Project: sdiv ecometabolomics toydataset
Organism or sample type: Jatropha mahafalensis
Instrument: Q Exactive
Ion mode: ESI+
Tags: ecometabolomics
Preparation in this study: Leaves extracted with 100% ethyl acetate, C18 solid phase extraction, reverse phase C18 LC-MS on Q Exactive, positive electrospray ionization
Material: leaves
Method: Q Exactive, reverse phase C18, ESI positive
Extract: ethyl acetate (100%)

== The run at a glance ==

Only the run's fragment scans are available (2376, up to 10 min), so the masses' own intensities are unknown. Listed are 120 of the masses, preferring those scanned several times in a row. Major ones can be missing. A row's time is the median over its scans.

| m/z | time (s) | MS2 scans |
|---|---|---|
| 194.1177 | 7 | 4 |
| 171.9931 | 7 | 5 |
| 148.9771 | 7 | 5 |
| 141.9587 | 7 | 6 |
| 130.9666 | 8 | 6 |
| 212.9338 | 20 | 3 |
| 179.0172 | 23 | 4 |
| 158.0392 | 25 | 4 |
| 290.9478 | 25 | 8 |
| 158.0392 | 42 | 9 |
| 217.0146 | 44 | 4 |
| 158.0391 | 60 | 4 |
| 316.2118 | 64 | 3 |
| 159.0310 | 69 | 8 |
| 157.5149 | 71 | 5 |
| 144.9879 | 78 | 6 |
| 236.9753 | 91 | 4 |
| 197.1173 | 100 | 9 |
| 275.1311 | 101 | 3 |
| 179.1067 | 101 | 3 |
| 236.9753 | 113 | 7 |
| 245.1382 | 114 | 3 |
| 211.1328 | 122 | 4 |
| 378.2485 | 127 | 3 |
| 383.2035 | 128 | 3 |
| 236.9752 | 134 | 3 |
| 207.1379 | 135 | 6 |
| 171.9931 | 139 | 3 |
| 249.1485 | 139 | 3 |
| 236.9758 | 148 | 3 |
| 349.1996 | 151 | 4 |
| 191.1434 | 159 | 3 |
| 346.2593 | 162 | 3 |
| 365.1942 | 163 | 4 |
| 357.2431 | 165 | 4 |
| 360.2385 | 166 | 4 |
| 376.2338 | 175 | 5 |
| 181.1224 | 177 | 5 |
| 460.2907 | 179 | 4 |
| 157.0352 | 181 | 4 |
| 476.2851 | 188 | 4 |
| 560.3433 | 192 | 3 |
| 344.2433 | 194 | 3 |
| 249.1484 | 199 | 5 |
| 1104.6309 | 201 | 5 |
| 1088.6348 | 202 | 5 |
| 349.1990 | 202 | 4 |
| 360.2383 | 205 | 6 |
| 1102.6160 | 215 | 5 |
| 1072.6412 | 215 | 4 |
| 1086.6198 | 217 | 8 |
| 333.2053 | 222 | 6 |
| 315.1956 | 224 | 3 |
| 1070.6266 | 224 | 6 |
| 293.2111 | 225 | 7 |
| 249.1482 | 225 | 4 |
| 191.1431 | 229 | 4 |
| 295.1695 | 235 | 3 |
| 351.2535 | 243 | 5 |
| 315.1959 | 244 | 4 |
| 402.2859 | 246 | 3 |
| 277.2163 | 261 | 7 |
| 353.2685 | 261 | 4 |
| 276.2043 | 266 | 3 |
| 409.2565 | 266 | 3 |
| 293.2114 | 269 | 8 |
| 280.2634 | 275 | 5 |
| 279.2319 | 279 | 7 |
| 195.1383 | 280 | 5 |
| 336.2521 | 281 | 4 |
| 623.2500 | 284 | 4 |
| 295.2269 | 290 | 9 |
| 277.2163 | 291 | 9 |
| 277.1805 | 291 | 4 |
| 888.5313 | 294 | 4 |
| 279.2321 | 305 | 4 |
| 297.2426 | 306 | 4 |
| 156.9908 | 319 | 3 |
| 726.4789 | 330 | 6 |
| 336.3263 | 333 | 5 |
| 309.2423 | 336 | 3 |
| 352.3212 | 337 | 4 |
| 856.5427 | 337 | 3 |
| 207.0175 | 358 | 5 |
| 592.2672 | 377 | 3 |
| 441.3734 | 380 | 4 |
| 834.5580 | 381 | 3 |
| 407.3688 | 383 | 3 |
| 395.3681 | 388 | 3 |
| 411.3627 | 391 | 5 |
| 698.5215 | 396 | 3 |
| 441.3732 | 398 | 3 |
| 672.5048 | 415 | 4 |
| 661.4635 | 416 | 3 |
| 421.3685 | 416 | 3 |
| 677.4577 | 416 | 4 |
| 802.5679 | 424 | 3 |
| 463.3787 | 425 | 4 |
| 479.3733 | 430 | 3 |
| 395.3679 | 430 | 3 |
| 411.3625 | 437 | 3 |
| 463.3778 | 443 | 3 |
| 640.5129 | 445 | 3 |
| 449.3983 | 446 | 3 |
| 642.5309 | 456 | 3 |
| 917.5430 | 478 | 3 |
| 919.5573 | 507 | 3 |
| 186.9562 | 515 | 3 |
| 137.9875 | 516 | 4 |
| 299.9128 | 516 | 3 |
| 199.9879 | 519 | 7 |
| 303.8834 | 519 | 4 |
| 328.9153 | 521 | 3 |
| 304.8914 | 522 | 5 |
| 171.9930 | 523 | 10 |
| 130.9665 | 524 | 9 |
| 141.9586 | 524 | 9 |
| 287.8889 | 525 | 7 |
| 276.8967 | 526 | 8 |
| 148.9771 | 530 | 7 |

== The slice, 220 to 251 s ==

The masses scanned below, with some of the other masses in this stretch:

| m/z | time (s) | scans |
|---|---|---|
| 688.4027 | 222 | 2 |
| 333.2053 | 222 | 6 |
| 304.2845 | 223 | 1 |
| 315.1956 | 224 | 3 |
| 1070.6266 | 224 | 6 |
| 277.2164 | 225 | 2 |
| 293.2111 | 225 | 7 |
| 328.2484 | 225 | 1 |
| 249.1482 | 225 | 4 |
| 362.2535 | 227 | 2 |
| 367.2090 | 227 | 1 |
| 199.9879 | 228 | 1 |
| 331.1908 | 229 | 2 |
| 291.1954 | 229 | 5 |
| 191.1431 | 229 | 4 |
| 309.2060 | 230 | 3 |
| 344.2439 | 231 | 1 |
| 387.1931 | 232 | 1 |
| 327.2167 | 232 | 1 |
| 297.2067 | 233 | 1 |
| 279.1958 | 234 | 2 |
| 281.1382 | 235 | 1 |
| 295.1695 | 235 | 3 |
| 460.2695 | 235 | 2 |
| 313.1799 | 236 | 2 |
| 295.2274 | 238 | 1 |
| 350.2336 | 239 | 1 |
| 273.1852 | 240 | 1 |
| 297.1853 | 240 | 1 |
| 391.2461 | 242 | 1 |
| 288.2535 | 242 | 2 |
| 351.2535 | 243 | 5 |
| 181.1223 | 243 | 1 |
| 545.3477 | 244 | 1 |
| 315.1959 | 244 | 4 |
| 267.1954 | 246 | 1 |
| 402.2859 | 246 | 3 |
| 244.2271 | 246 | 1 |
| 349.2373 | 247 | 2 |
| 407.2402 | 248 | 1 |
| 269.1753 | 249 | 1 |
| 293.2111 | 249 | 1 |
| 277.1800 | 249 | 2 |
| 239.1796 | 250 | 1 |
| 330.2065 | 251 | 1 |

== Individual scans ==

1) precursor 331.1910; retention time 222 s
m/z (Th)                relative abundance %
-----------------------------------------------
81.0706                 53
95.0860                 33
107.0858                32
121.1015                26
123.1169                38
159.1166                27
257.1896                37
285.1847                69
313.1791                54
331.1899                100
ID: Ion formula C20H27O4+; adduct and structure open.
Fragment ions:
  m/z 331.1899 precursor
  m/z 285.1847 C19H25O2+ loss of CH2O2
  m/z 257.1896 C18H25O+ loss of C2H2O3
  m/z 159.1166 C12H15+
  m/z 123.1169 C9H15+
  m/z 107.0858 C8H11+
  m/z 95.0860 C7H11+
  m/z 81.0706 C6H9+

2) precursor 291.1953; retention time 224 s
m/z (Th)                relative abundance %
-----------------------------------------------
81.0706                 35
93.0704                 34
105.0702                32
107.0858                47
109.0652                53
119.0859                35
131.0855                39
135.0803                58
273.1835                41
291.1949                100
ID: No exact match. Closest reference: FA 18:3;O2 ([M+H-H2O]+ 293.2111), shifted by -2.0157 (-H2). 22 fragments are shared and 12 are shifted. That gives C18H27O3+. The link is tentative.
Fragment ions:
  m/z 291.1949 precursor
  m/z 135.0803 C9H11O+
  m/z 131.0855 C10H11+
  m/z 119.0859 C9H11+
  m/z 109.0652 C7H9O+
  m/z 107.0858 C8H11+
  m/z 105.0702 C8H9+
  m/z 93.0704 C7H9+
  m/z 81.0706 C6H9+

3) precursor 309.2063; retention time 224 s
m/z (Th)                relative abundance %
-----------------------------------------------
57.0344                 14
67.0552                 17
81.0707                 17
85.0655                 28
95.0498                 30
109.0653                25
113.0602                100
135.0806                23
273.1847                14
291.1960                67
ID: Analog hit: FA 18:2;O3 | [M+H-2H2O]+ | delta +15.9949 | +O. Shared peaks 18, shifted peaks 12. That gives C18H29O4+. The formula is firmer than the structure.
Fragment ions:
  m/z 291.1960 C18H27O3+ loss of H2O
  m/z 273.1847 C18H25O2+ loss of 2 H2O
  m/z 135.0806 C9H11O+
  m/z 113.0602 C6H9O2+
  m/z 109.0653 C7H9O+
  m/z 95.0498 C6H7O+
  m/z 85.0655 C5H9O+
  m/z 81.0707 C6H9+
  m/z 67.0552 C5H7+

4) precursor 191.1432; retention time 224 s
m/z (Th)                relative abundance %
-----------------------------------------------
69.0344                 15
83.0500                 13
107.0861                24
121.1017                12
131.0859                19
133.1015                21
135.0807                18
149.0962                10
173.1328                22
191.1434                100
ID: Ion formula C13H19O+; adduct and structure open.
Fragment ions:
  m/z 191.1434 precursor
  m/z 173.1328 C13H17+ loss of H2O
  m/z 149.0962 C10H13O+ loss of C3H6
  m/z 135.0807 C9H11O+ loss of C4H8
  m/z 131.0859 C10H11+ loss of C3H8O
  m/z 107.0861 C8H11+ loss of C5H8O
  m/z 83.0500 C5H7O+
  m/z 69.0344 C4H5O+

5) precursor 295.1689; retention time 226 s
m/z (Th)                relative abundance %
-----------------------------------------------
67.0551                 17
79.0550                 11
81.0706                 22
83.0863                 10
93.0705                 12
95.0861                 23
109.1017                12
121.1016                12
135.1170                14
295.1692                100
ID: Ion formula C20H23O2+; adduct and structure open. A better scan would help confirm this.
Fragment ions:
  m/z 295.1692 precursor
  m/z 135.1170 C10H15+
  m/z 109.1017 C8H13+
  m/z 95.0861 C7H11+
  m/z 93.0705 C7H9+
  m/z 83.0863 C6H11+
  m/z 81.0706 C6H9+
  m/z 79.0550 C6H7+
  m/z 67.0551 C5H7+

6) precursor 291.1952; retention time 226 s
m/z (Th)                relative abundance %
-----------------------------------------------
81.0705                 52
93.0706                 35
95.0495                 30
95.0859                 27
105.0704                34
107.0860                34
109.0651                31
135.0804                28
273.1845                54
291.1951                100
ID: Ion formula C18H27O3+; adduct and structure open.
Fragment ions:
  m/z 291.1951 precursor
  m/z 273.1845 C18H25O2+ loss of H2O
  m/z 135.0804 C9H11O+
  m/z 109.0651 C7H9O+
  m/z 107.0860 C8H11+
  m/z 105.0704 C8H9+
  m/z 95.0859 C7H11+
  m/z 95.0495 C6H7O+
  m/z 93.0706 C7H9+
  m/z 81.0705 C6H9+

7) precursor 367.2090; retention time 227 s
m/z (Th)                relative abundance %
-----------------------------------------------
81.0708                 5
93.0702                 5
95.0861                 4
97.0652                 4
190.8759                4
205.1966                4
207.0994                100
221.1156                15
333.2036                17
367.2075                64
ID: Low-mass fragments fit 93.0702 C7H9+, 81.0708 C6H9+. Ranked ion formulas (unconfirmed): C18H32NaO6+ 0.17. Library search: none.

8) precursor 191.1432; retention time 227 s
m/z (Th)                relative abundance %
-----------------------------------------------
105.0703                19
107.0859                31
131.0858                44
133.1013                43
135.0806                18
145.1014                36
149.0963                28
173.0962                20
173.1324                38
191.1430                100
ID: Ion formula C13H19O+; adduct and structure open.
Fragment ions:
  m/z 191.1430 precursor
  m/z 173.1324 C13H17+ loss of H2O
  m/z 149.0963 C10H13O+ loss of C3H6
  m/z 145.1014 C11H13+ loss of C2H6O
  m/z 135.0806 C9H11O+ loss of C4H8
  m/z 131.0858 C10H11+ loss of C3H8O
  m/z 107.0859 C8H11+ loss of C5H8O
  m/z 105.0703 C8H9+ loss of C5H10O

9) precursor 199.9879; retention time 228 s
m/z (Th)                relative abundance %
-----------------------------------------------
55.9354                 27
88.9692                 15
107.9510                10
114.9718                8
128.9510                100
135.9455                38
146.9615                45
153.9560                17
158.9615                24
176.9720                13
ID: Reads as inorganic or metal-containing ion.

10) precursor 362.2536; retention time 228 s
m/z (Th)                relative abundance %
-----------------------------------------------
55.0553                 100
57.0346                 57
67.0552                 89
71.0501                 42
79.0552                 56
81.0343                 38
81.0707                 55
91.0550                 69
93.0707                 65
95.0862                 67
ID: Ion formula C18H36NO6+; adduct and structure open.
Fragment ions:
  m/z 95.0862 C7H11+
  m/z 93.0707 C7H9+
  m/z 91.0550 C7H7+
  m/z 81.0707 C6H9+
  m/z 81.0343 C5H5O+
  m/z 79.0552 C6H7+
  m/z 71.0501 C4H7O+
  m/z 67.0552 C5H7+
  m/z 57.0346 C3H5O+
  m/z 55.0553 C4H7+

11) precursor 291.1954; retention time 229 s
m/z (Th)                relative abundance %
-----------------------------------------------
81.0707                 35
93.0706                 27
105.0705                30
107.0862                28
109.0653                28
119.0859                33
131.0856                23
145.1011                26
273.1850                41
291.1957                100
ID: Ion formula C18H27O3+; adduct and structure open.
Fragment ions:
  m/z 291.1957 precursor
  m/z 273.1850 C18H25O2+ loss of H2O
  m/z 145.1011 C11H13+
  m/z 131.0856 C10H11+
  m/z 119.0859 C9H11+
  m/z 109.0653 C7H9O+
  m/z 107.0862 C8H11+
  m/z 105.0705 C8H9+
  m/z 93.0706 C7H9+
  m/z 81.0707 C6H9+

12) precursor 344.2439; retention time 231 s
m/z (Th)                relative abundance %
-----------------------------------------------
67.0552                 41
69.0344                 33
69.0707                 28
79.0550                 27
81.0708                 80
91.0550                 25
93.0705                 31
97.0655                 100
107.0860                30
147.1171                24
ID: C18H34NO5+; most likely C18H30O5 as [M+NH4]+. No structure assigned.
Fragment ions:
  m/z 147.1171 C11H15+
  m/z 107.0860 C8H11+
  m/z 97.0655 C6H9O+
  m/z 93.0705 C7H9+
  m/z 91.0550 C7H7+
  m/z 81.0708 C6H9+
  m/z 79.0550 C6H7+
  m/z 69.0707 C5H9+
  m/z 69.0344 C4H5O+
  m/z 67.0552 C5H7+

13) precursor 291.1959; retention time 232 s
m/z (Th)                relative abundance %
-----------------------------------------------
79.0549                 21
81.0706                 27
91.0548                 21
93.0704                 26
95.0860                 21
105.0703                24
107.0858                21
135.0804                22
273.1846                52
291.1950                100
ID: Ion formula C18H27O3+; adduct and structure open.
Fragment ions:
  m/z 291.1950 precursor
  m/z 273.1846 C18H25O2+ loss of H2O
  m/z 135.0804 C9H11O+
  m/z 107.0858 C8H11+
  m/z 105.0703 C8H9+
  m/z 95.0860 C7H11+
  m/z 93.0704 C7H9+
  m/z 91.0548 C7H7+
  m/z 81.0706 C6H9+
  m/z 79.0549 C6H7+

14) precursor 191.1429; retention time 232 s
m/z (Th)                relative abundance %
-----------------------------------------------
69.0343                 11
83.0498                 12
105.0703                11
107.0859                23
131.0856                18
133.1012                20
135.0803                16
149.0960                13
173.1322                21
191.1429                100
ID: Ion formula C13H19O+; adduct and structure open.
Fragment ions:
  m/z 191.1429 precursor
  m/z 173.1322 C13H17+ loss of H2O
  m/z 149.0960 C10H13O+ loss of C3H6
  m/z 135.0803 C9H11O+ loss of C4H8
  m/z 131.0856 C10H11+ loss of C3H8O
  m/z 107.0859 C8H11+ loss of C5H8O
  m/z 105.0703 C8H9+ loss of C5H10O
  m/z 83.0498 C5H7O+
  m/z 69.0343 C4H5O+

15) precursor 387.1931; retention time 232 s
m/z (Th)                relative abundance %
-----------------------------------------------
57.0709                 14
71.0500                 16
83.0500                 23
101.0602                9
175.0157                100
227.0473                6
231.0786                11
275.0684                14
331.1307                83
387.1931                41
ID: Ion formula probably C21H27N2O5+.
Fragment ions:
  m/z 387.1931 precursor
  m/z 331.1307 C17H19N2O5+ loss of C4H8
  m/z 275.0684 C13H11N2O5+
  m/z 101.0602 C5H9O2+
  m/z 83.0500 C5H7O+
  m/z 71.0500 C4H7O+
  m/z 57.0709 C4H9+

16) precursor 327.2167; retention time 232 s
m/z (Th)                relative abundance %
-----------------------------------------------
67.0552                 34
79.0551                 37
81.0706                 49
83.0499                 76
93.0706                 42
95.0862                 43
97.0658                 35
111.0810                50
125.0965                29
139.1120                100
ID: Appears at about the same time as scan 12, and together they fit one molecule, C18H30O5, as [M+NH4]+ there and [M+H]+ here. The ion is then C18H31O5+.
Fragment ions:
  m/z 139.1120 C9H15O+
  m/z 125.0965 C8H13O+
  m/z 111.0810 C7H11O+
  m/z 97.0658 C6H9O+
  m/z 95.0862 C7H11+
  m/z 93.0706 C7H9+
  m/z 83.0499 C5H7O+
  m/z 81.0706 C6H9+
  m/z 79.0551 C6H7+
  m/z 67.0552 C5H7+

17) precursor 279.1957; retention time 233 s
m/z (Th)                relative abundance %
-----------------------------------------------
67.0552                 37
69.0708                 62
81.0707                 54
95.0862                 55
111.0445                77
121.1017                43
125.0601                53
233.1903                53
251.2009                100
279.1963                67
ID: Ion formula C17H27O3+; adduct and structure open.
Fragment ions:
  m/z 279.1963 precursor
  m/z 251.2009 C16H27O2+ loss of CO
  m/z 233.1903 C16H25O+ loss of CH2O2
  m/z 125.0601 C7H9O2+
  m/z 111.0445 C6H7O2+
  m/z 95.0862 C7H11+
  m/z 81.0707 C6H9+
  m/z 69.0708 C5H9+
  m/z 67.0552 C5H7+

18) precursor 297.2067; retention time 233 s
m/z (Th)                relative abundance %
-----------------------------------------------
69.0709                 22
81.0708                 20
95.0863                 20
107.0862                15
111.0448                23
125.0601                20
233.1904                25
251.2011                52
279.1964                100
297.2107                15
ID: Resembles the [M+H-H2O]+ spectrum of 2-(6-hydroxy-6-methyloctyl)-2H-furan-5-one (CCC(C)(O)CCCCCC1C=CC(=O)O1, m/z 209.1536); the precursor differs by +C4H8O2. 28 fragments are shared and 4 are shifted. That gives C17H29O4+. Treat the relationship as a lead only.
Fragment ions:
  m/z 297.2107 precursor
  m/z 279.1964 C17H27O3+ loss of H2O
  m/z 251.2011 C16H27O2+ loss of CH2O2
  m/z 125.0601 C7H9O2+
  m/z 107.0862 C8H11+
  m/z 95.0863 C7H11+
  m/z 81.0708 C6H9+
  m/z 69.0709 C5H9+

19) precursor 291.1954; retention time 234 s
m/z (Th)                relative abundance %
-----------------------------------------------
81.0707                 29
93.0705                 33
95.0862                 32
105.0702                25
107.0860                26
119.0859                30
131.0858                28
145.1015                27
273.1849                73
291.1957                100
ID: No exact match. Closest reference: FA 18:2;O3 ([M+H-2H2O]+ 293.2111), shifted by -2.0157 (-H2). (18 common, 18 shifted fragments) That gives C18H27O3+. The formula is firmer than the structure.
Fragment ions:
  m/z 291.1957 precursor
  m/z 273.1849 C18H25O2+ loss of H2O
  m/z 145.1015 C11H13+
  m/z 131.0858 C10H11+
  m/z 119.0859 C9H11+
  m/z 107.0860 C8H11+
  m/z 105.0702 C8H9+
  m/z 95.0862 C7H11+
  m/z 93.0705 C7H9+
  m/z 81.0707 C6H9+

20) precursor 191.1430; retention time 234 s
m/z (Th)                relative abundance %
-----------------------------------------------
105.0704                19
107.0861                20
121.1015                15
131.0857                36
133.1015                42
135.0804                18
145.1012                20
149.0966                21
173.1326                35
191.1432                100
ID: Ion formula C13H19O+; adduct and structure open.
Fragment ions:
  m/z 191.1432 precursor
  m/z 173.1326 C13H17+ loss of H2O
  m/z 149.0966 C10H13O+ loss of C3H6
  m/z 145.1012 C11H13+ loss of C2H6O
  m/z 135.0804 C9H11O+ loss of C4H8
  m/z 131.0857 C10H11+ loss of C3H8O
  m/z 107.0861 C8H11+ loss of C5H8O
  m/z 105.0704 C8H9+ loss of C5H10O

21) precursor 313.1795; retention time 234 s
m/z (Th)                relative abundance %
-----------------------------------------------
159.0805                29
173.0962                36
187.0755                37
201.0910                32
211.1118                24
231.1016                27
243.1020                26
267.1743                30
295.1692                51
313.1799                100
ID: Ion formula C20H25O3+; adduct and structure open.
Fragment ions:
  m/z 313.1799 precursor
  m/z 295.1692 C20H23O2+ loss of H2O
  m/z 267.1743 C19H23O+ loss of CH2O2
  m/z 243.1020 C15H15O3+ loss of C5H10
  m/z 231.1016 C14H15O3+ loss of C6H10
  m/z 211.1118 C15H15O+
  m/z 201.0910 C13H13O2+
  m/z 187.0755 C12H11O2+
  m/z 173.0962 C12H13O+
  m/z 159.0805 C11H11O+

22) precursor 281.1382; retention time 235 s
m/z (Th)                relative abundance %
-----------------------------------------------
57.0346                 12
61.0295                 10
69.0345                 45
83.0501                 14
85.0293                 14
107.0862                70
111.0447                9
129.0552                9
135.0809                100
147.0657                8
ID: Ion formula C15H21O5+; adduct and structure open.
Structure candidates for C15H22O6 [M+H-H2O]+, most likely first:
  Cc1ccc(C2OC(CO)C(O)C(C(O)CO)O2)cc1C (0.27)
  Cc1ccc(C2OCC(O)C(C(O)C(O)CO)O2)cc1C (0.09)
  Cc1ccc(C2OCC(O)C(C(O)C(O)CO)O2)c(C)c1 (0.07)
  none of these (0.57)
Fragment ions:
  m/z 147.0657 C6H11O4+
  m/z 135.0809 C9H11O+
  m/z 129.0552 C6H9O3+
  m/z 111.0447 C6H7O2+
  m/z 107.0862 C8H11+
  m/z 85.0293 C4H5O2+
  m/z 83.0501 C5H7O+
  m/z 69.0345 C4H5O+
  m/z 61.0295 C2H5O2+
  m/z 57.0346 C3H5O+

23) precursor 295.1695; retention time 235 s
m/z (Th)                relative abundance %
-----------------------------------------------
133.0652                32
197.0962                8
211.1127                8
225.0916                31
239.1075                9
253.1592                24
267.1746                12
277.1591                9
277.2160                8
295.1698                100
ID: Ion formula C20H23O2+; adduct and structure open.
Fragment ions:
  m/z 295.1698 precursor
  m/z 277.1591 C20H21O+ loss of H2O
  m/z 267.1746 C19H23O+ loss of CO
  m/z 253.1592 C18H21O+ loss of C2H2O
  m/z 239.1075 C16H15O2+ loss of C4H8
  m/z 225.0916 C15H13O2+ loss of C5H10
  m/z 211.1127 C15H15O+ loss of C5H8O
  m/z 197.0962 C14H13O+ loss of C6H10O
  m/z 133.0652 C9H9O+

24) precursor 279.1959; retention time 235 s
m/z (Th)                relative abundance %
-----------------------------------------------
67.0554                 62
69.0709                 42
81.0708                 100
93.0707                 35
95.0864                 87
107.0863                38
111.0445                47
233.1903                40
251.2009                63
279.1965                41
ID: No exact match. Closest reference: FA 17:2;O ([M+H-H2O]+ 265.2162), shifted by +13.9793 (+O -H2). (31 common, 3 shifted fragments) Ion formula C17H27O3+. The formula is firmer than the structure.
Fragment ions:
  m/z 279.1965 precursor
  m/z 111.0445 C6H7O2+
  m/z 107.0863 C8H11+
  m/z 95.0864 C7H11+
  m/z 93.0707 C7H9+
  m/z 81.0708 C6H9+
  m/z 69.0709 C5H9+
  m/z 67.0554 C5H7+

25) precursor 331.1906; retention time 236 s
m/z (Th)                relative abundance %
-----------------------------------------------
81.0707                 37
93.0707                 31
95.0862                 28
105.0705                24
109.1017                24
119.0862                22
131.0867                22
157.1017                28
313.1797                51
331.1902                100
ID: Ion formula C20H27O4+; adduct and structure open.
Fragment ions:
  m/z 331.1902 precursor
  m/z 313.1797 C20H25O3+ loss of H2O
  m/z 157.1017 C12H13+
  m/z 131.0867 C10H11+
  m/z 119.0862 C9H11+
  m/z 109.1017 C8H13+
  m/z 105.0705 C8H9+
  m/z 95.0862 C7H11+
  m/z 93.0707 C7H9+
  m/z 81.0707 C6H9+

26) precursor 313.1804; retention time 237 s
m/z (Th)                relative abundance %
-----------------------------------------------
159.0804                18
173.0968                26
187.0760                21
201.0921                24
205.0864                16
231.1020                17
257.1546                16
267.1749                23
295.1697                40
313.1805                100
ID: Ion formula C20H25O3+; adduct and structure open.
Fragment ions:
  m/z 313.1805 precursor
  m/z 295.1697 C20H23O2+ loss of H2O
  m/z 267.1749 C19H23O+ loss of CH2O2
  m/z 257.1546 C17H21O2+ loss of C3H4O
  m/z 231.1020 C14H15O3+ loss of C6H10
  m/z 205.0864 C12H13O3+
  m/z 201.0921 C13H13O2+
  m/z 187.0760 C12H11O2+
  m/z 173.0968 C12H13O+
  m/z 159.0804 C11H11O+

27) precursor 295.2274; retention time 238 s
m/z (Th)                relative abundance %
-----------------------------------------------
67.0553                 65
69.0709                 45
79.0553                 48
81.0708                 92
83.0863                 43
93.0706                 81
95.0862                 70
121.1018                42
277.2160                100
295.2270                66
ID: Ion formula C18H31O3+; adduct and structure open.
Fragment ions:
  m/z 295.2270 precursor
  m/z 277.2160 C18H29O2+ loss of H2O
  m/z 95.0862 C7H11+
  m/z 93.0706 C7H9+
  m/z 83.0863 C6H11+
  m/z 81.0708 C6H9+
  m/z 79.0553 C6H7+
  m/z 69.0709 C5H9+
  m/z 67.0553 C5H7+

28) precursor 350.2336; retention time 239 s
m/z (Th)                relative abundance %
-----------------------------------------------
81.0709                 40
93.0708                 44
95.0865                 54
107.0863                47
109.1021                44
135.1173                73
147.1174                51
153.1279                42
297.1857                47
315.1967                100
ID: C20H32NO4+; most likely C20H28O4 as [M+NH4]+. No structure assigned.
Fragment ions:
  m/z 315.1967 C20H27O3+ loss of H2O + NH3
  m/z 297.1857 C20H25O2+ loss of 2 H2O + NH3
  m/z 153.1279 C10H17O+
  m/z 147.1174 C11H15+
  m/z 135.1173 C10H15+
  m/z 109.1021 C8H13+
  m/z 107.0863 C8H11+
  m/z 95.0865 C7H11+
  m/z 93.0708 C7H9+
  m/z 81.0709 C6H9+

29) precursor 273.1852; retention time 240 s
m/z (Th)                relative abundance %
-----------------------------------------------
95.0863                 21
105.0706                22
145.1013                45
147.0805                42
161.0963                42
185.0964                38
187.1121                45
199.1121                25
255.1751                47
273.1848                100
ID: Ion formula C18H25O2+; adduct and structure open.
Fragment ions:
  m/z 273.1848 precursor
  m/z 255.1751 C18H23O+ loss of H2O
  m/z 199.1121 C14H15O+ loss of C4H10O
  m/z 187.1121 C13H15O+ loss of C5H10O
  m/z 185.0964 C13H13O+ loss of C5H12O
  m/z 161.0963 C11H13O+
  m/z 147.0805 C10H11O+
  m/z 145.1013 C11H13+
  m/z 105.0706 C8H9+
  m/z 95.0863 C7H11+

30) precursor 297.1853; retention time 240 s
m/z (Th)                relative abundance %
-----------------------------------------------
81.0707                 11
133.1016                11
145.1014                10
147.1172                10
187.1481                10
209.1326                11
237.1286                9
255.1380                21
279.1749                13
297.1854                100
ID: Comes out with scan 28, and together they fit one molecule, C20H28O4, as [M+NH4]+ there and [M+H-2H2O]+ here. The ion is then C20H25O2+.
Fragment ions:
  m/z 297.1854 precursor
  m/z 279.1749 C20H23O+ loss of H2O
  m/z 255.1380 C17H19O2+ loss of C3H6
  m/z 237.1286 C17H17O+ loss of C3H8O
  m/z 209.1326 C16H17+ loss of C4H8O2
  m/z 187.1481 C14H19+
  m/z 147.1172 C11H15+
  m/z 145.1014 C11H13+
  m/z 81.0707 C6H9+

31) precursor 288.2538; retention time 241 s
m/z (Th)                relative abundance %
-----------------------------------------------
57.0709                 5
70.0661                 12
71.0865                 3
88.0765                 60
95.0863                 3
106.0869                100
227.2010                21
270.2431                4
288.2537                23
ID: [M+H]+, C16H33NO3, CCCCCCCCCCCC(=O)N(CCO)CCO, Lauryl diethanolamide [level 2] Branching and double-bond position are not determined by this spectrum.
Fragment ions:
  m/z 288.2537 precursor
  m/z 270.2431 C16H32NO2+ loss of H2O
  m/z 227.2010 C14H27O2+ loss of C2H7NO
  m/z 106.0869 C4H12NO2+
  m/z 95.0863 C7H11+
  m/z 88.0765 C4H10NO+
  m/z 71.0865 C5H11+
  m/z 70.0661 C4H8N+
  m/z 57.0709 C4H9+

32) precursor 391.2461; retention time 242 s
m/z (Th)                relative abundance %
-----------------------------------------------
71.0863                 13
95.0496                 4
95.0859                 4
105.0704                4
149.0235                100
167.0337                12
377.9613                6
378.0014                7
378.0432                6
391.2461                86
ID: Ion formula probably C21H36NaO5+.
Fragment ions:
  m/z 391.2461 precursor
  m/z 167.0337 C8H7O4+
  m/z 149.0235 C8H5O3+
  m/z 105.0704 C8H9+
  m/z 95.0859 C7H11+
  m/z 95.0496 C6H7O+
  m/z 71.0863 C5H11+

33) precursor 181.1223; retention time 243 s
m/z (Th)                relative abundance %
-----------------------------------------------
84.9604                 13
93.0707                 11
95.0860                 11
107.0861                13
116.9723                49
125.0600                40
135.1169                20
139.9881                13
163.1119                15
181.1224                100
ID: C11H17O2+; most likely C11H16O2 as [M+H]+. No structure assigned.
Fragment ions:
  m/z 181.1224 precursor
  m/z 163.1119 C11H15O+ loss of H2O
  m/z 135.1169 C10H15+ loss of CH2O2
  m/z 125.0600 C7H9O2+ loss of C4H8
  m/z 107.0861 C8H11+ loss of C3H6O2
  m/z 95.0860 C7H11+ loss of C4H6O2
  m/z 93.0707 C7H9+ loss of C4H8O2

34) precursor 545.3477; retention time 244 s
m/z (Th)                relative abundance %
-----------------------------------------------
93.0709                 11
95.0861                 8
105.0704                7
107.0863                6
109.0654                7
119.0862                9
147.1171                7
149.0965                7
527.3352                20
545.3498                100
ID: Ion formula C32H49O7+; adduct and structure open. A better scan would help confirm this.
Fragment ions:
  m/z 545.3498 precursor
  m/z 149.0965 C10H13O+
  m/z 147.1171 C11H15+
  m/z 119.0862 C9H11+
  m/z 109.0654 C7H9O+
  m/z 107.0863 C8H11+
  m/z 105.0704 C8H9+
  m/z 95.0861 C7H11+
  m/z 93.0709 C7H9+

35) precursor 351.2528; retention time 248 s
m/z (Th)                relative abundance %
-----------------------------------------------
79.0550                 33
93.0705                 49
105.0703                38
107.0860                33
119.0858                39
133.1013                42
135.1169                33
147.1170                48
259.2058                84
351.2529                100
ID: Ion formula C21H35O4+; adduct and structure open.
Fragment ions:
  m/z 351.2529 precursor
  m/z 259.2058 C18H27O+ loss of C3H8O3
  m/z 147.1170 C11H15+
  m/z 135.1169 C10H15+
  m/z 119.0858 C9H11+
  m/z 107.0860 C8H11+
  m/z 105.0703 C8H9+
  m/z 93.0705 C7H9+
  m/z 79.0550 C6H7+

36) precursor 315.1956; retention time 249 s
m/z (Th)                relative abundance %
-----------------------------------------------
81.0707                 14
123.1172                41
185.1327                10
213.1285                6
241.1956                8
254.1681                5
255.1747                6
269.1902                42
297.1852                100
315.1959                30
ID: Ion formula C20H27O3+; adduct and structure open.
Fragment ions:
  m/z 315.1959 precursor
  m/z 297.1852 C20H25O2+ loss of H2O
  m/z 269.1902 C19H25O+ loss of CH2O2
  m/z 255.1747 C18H23O+ loss of C2H4O2
  m/z 241.1956 C18H25+ loss of C2H2O3
  m/z 213.1285 C15H17O+
  m/z 185.1327 C14H17+
  m/z 123.1172 C9H15+
  m/z 81.0707 C6H9+

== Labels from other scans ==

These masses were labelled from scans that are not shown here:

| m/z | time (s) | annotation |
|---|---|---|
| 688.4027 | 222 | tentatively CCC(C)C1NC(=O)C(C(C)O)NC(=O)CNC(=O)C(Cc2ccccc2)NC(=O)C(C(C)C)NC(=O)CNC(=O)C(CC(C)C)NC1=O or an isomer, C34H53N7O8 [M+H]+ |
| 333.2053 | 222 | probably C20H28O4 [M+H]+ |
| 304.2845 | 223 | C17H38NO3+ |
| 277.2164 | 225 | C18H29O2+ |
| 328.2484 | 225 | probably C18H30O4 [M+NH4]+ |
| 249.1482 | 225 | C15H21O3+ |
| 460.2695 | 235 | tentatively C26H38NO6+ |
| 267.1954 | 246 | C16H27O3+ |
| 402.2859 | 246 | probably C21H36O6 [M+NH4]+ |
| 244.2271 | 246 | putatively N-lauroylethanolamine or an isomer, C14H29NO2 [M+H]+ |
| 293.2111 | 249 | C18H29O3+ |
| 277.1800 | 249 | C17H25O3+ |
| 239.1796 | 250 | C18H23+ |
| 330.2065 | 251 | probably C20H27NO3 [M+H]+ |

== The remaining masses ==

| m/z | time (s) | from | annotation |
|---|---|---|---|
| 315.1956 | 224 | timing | probably [M+H-H2O]+ of the molecule that gives 333.2053 (C20H28O4) |
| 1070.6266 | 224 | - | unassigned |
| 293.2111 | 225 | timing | probably [M+H-H2O]+ of the molecule that gives 328.2484 (C18H30O4) |
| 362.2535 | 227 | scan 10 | C18H36NO6+ |
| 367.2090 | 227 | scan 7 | unassigned |
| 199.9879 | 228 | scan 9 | probably an inorganic or metal-containing ion |
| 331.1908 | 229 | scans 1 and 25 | C20H27O4+ |
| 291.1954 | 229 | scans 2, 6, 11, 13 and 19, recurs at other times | C18H27O3+ (perhaps background, or a peak's tail) |
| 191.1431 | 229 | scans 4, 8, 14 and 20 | C13H19O+ |
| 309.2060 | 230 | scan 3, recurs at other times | C18H29O4+ (perhaps background, or a peak's tail) |
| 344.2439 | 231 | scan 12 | probably C18H30O5 [M+NH4]+ |
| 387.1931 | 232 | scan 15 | tentatively C21H27N2O5+ |
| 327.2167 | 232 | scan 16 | tentatively C18H31O5+ |
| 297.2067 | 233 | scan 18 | C17H29O4+ |
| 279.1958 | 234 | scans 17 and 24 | C17H27O3+ |
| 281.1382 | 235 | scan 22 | C15H21O5+ |
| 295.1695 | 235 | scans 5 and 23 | probably C20H23O2+ |
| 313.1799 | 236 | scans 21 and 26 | C20H25O3+ |
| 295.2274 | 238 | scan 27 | C18H31O3+ |
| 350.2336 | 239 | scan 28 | probably C20H28O4 [M+NH4]+ |
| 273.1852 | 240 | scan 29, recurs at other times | C18H25O2+ (perhaps background, or a peak's tail) |
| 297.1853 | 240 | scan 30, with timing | probably [M+H-2H2O]+ of the molecule that gives 350.2336 (C20H28O4) |
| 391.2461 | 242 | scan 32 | tentatively C21H36NaO5+ |
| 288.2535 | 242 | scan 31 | putatively Lauryl diethanolamide or an isomer, C16H33NO3 [M+H]+, usually a lab contaminant |
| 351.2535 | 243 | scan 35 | C21H35O4+ |
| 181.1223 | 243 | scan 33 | probably C11H16O2 [M+H]+ |
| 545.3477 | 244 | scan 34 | probably C32H49O7+ |
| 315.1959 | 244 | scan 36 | C20H27O3+ |
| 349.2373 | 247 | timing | probably [M+H-2H2O]+ of the molecule that gives 402.2859 (C21H36O6) |
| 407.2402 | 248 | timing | probably [M+Na]+ of the molecule that gives 402.2859 (C21H36O6) |
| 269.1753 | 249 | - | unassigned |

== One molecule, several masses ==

- At 222 s, 2 masses probably come from one molecule, C20H28O4: 333.2053 [M+H]+ and 315.1956 [M+H-H2O]+.
- At 225 s, 2 masses probably come from one molecule, C18H30O4: 328.2484 [M+NH4]+ and 293.2111 [M+H-H2O]+.
- At 239 s, 2 masses probably come from one molecule, C20H28O4: 350.2336 [M+NH4]+ and 297.1853 [M+H-2H2O]+.
- At 246 s, 3 masses probably come from one molecule, C21H36O6: 402.2859 [M+NH4]+, 407.2402 [M+Na]+ and 349.2373 [M+H-2H2O]+.